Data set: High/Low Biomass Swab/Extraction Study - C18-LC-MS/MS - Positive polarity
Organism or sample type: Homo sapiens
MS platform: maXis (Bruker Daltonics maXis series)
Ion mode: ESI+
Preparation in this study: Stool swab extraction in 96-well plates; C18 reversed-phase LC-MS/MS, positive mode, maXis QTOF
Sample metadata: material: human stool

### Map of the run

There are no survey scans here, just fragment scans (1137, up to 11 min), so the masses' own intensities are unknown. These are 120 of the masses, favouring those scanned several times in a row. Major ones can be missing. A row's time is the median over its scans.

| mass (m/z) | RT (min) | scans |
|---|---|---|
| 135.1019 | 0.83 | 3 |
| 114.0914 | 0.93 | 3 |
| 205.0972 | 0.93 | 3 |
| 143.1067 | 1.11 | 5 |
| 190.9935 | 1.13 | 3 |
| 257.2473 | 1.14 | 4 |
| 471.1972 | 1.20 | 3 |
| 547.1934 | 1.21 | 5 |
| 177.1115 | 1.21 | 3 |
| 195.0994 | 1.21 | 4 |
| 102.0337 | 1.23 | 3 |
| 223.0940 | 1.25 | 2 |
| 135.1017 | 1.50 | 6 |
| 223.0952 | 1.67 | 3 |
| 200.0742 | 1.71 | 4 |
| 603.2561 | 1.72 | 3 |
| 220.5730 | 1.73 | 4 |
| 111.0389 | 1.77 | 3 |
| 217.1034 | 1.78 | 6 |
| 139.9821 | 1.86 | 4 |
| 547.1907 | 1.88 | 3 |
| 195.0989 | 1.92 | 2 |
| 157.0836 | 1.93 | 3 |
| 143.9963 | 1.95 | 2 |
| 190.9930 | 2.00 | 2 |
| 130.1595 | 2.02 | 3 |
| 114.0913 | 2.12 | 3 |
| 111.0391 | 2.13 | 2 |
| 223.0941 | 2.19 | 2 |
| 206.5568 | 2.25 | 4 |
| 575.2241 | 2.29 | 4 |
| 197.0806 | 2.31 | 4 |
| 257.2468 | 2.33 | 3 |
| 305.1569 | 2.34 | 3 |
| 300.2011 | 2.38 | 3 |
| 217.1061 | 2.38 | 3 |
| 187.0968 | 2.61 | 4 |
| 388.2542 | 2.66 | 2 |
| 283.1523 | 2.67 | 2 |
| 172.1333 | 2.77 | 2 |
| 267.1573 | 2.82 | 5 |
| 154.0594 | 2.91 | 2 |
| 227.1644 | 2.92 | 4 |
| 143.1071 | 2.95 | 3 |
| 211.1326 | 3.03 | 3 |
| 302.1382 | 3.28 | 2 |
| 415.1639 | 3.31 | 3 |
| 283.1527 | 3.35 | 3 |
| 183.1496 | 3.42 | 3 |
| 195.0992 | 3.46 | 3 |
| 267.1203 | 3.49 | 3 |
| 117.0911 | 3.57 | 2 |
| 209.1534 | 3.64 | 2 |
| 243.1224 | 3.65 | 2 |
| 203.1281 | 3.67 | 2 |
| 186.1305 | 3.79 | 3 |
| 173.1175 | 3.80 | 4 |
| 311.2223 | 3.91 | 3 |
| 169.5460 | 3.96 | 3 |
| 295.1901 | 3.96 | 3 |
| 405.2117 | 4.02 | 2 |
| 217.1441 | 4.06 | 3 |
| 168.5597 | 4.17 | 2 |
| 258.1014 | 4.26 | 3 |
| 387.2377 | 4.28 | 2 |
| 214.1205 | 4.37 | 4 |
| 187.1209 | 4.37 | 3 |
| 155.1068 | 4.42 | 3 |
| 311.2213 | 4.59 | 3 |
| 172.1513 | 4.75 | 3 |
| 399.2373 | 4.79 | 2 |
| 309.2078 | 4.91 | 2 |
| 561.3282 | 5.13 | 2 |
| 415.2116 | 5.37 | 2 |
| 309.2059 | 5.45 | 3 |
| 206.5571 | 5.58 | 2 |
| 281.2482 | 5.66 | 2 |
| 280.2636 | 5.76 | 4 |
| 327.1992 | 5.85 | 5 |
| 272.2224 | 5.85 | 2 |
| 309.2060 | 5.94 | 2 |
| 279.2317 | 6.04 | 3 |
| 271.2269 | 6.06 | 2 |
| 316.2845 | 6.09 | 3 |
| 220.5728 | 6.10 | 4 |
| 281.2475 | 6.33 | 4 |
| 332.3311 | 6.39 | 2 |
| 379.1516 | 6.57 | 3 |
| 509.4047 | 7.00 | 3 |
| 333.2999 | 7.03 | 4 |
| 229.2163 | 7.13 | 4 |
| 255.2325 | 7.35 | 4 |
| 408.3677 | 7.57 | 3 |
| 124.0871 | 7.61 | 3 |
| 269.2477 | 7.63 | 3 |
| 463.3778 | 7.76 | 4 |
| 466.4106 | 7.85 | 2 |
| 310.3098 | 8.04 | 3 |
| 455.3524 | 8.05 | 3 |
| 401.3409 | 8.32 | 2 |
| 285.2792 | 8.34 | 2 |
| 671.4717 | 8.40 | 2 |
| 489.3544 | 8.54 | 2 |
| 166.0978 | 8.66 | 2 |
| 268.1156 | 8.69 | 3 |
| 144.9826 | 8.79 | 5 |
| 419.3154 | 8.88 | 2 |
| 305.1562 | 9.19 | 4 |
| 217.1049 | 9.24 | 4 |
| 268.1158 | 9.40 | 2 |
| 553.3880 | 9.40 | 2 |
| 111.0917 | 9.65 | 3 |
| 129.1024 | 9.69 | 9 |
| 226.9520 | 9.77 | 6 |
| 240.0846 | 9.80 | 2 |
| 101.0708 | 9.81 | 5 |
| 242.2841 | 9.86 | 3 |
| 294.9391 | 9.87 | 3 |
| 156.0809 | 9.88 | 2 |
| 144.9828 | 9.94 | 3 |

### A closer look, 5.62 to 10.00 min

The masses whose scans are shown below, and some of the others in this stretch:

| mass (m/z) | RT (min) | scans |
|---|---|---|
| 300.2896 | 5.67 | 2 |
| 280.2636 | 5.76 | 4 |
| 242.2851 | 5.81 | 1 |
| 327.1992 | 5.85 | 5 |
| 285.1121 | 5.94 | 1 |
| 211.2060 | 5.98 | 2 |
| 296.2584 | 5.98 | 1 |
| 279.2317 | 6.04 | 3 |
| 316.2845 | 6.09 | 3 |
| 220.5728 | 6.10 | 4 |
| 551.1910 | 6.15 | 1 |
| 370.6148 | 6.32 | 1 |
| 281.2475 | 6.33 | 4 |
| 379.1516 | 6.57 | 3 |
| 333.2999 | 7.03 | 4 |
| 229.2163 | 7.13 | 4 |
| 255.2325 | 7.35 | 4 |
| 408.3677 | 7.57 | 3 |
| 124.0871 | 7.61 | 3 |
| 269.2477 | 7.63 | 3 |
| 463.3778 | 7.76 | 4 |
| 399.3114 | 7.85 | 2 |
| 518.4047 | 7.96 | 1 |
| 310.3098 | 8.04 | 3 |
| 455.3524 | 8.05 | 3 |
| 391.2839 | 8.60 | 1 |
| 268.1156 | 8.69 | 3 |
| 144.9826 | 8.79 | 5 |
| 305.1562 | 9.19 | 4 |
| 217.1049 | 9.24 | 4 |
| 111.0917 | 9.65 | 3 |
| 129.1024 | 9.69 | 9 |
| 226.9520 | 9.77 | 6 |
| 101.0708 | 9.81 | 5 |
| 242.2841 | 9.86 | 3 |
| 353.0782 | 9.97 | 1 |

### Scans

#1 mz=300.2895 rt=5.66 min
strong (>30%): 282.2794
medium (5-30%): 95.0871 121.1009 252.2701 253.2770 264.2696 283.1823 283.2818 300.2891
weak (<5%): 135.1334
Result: C18H38NO2+; most likely C18H37NO2 as [M+H]+. No structure assigned.
Annotated peaks:
- 95.0871 C7H11+
- 121.1009 C9H13+
- 252.2701 C17H34N+ (loss of CH4O2)
- 264.2696 C18H34N+ (loss of 2 H2O)
- 282.2794 C18H36NO+ (loss of H2O)
- 300.2891 precursor

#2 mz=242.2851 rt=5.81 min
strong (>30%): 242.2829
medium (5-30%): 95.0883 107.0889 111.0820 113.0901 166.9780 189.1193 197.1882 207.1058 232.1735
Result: Best ion formula, uncertain: C16H36N+.

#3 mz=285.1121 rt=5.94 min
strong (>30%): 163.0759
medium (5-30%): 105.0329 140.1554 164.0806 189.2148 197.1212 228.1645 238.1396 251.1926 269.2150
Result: C17H17O4+; most likely C17H16O4 as [M+H]+. No structure assigned. Class: Benzene and substituted derivatives.
Structure candidates for C17H16O4 [M+H]+, most likely first:
- 0.50 CC(COC(=O)c1ccccc1)OC(=O)c1ccccc1
- 0.19 3-benzoyloxypropyl benzoate, O=C(OCCCOC(=O)c1ccccc1)c1ccccc1
- 0.31 not listed
Annotated peaks:
- 105.0329 C7H5O+
- 163.0759 C10H11O2+

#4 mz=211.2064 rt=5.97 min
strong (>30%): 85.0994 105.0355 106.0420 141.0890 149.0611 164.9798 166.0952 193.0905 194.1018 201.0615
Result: Best ion formula, uncertain: C14H27O+. The call may need more than this one scan. Much of the strong signal is not assigned to this ion.

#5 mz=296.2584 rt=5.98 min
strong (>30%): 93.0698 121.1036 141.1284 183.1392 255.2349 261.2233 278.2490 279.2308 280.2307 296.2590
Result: Ion formula C18H34NO2+; adduct and structure open.

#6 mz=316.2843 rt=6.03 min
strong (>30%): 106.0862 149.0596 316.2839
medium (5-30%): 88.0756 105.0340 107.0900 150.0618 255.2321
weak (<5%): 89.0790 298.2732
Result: C18H38NO3+; most likely C18H37NO3 as [M+H]+. No structure assigned. Class: Fatty Acyls.
Structure candidates for C18H37NO3 [M+H]+, most likely first:
- 0.40 N,N-bis(2-hydroxyethyl)tetradecanamide, CCCCCCCCCCCCCC(=O)N(CCO)CCO
- 0.60 not listed
Annotated peaks:
- 88.0756 C4H10NO+
- 106.0862 C4H12NO2+
- 255.2321 C16H31O2+ (loss of C2H7NO)
- 298.2732 C18H36NO2+ (loss of H2O)

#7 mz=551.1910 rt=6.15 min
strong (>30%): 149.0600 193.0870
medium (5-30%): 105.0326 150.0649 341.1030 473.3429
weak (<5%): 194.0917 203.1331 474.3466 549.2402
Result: C30H31O10+; most likely C30H30O10 as [M+H]+. No structure assigned. Class: Benzene and substituted derivatives.
Structure candidates for C30H30O10 [M+H]+, most likely first:
- 0.22 O=C(OCCOCCOC(=O)c1ccccc1C(=O)OCCOCCOC(=O)c1ccccc1)c1ccccc1 (in silico)
- 0.78 not listed
Annotated peaks:
- 105.0326 C7H5O+
- 149.0600 C9H9O2+
- 193.0870 C11H13O3+
- 341.1030 C19H17O6+

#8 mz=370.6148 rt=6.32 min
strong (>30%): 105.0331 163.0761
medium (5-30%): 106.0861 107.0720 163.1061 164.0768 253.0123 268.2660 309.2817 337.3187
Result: Small ions: 106.0861 C4H12NO2+.

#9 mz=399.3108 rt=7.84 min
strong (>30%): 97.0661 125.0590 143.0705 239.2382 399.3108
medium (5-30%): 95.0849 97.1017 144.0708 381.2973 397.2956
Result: C23H43O5+; most likely C23H42O5 as [M+H]+. No structure assigned.
Annotated peaks:
- 95.0849 C7H11+
- 97.0661 C6H9O+
- 97.1017 C7H13+
- 125.0590 C7H9O2+
- 143.0705 C7H11O3+
- 239.2382 C16H31O+
- 381.2973 C23H41O4+ (loss of H2O)
- 399.3108 precursor

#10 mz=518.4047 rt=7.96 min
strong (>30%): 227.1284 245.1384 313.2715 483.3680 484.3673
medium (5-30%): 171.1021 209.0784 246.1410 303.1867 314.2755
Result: Ion formula C28H56NO7+; adduct and structure open. Class: Glycerolipids.
Annotated peaks:
- 171.1021 C9H15O3+
- 227.1284 C12H19O4+
- 245.1384 C12H21O5+
- 313.2715 C19H37O3+
- 483.3680 C28H51O6+ (loss of H2O + NH3)
- 484.3673 C27H50NO6+

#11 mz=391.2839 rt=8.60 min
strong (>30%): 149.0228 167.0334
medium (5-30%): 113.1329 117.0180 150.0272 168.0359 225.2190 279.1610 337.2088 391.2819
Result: C24H39O4+; most likely C24H38O4 as [M+H]+. No structure assigned. Class: Benzene and substituted derivatives.
Annotated peaks:
- 113.1329 C8H17+
- 117.0180 C4H5O4+
- 149.0228 C8H5O3+
- 167.0334 C8H7O4+
- 279.1610 C16H23O4+
- 391.2819 precursor

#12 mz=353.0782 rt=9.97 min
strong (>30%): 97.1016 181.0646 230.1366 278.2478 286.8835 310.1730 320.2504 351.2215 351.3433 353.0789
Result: Best ion formula, uncertain: C18H18KO5+. This ion alone may not settle the call. Much of the strong signal is not assigned to this ion.

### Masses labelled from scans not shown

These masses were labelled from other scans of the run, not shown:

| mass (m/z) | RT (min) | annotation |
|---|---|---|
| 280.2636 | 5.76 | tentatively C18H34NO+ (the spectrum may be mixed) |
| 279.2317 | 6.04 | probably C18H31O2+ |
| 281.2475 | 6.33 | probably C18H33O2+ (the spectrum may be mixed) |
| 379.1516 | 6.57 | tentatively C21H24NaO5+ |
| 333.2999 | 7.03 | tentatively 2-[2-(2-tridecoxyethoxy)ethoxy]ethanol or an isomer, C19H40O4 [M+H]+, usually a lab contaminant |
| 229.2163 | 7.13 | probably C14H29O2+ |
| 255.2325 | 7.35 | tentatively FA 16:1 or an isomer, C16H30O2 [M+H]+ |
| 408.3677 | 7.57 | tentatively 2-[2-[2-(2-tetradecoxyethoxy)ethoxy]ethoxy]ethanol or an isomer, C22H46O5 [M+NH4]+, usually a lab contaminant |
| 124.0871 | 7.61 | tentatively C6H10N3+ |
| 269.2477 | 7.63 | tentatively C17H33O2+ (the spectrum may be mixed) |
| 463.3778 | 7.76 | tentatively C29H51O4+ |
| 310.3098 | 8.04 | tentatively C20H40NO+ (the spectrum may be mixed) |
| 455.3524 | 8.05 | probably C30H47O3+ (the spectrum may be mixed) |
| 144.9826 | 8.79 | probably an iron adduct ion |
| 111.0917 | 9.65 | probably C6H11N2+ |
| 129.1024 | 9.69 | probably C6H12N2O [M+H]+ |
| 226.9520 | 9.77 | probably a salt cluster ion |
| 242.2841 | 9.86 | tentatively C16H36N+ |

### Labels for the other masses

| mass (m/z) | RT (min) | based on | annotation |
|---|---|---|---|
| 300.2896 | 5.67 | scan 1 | probably C18H37NO2 [M+H]+ |
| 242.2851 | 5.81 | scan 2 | tentatively C16H36N+ |
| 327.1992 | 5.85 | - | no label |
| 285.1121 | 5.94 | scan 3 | probably C17H16O4 [M+H]+ |
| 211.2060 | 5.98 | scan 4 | tentatively C14H27O+ (the spectrum may be mixed) |
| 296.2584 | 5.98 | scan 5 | probably C18H34NO2+ |
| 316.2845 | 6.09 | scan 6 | probably C18H37NO3 [M+H]+ |
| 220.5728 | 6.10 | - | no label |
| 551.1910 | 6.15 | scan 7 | probably C30H30O10 [M+H]+ |
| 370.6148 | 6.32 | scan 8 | no label |
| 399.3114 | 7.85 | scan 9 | probably C23H42O5 [M+H]+ |
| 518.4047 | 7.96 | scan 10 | C28H56NO7+ |
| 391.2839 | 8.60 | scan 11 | probably C24H38O4 [M+H]+ |
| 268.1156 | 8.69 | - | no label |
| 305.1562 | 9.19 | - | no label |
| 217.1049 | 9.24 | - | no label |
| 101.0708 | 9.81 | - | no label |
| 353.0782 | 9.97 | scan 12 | tentatively C18H18KO5+ (the spectrum may be mixed) |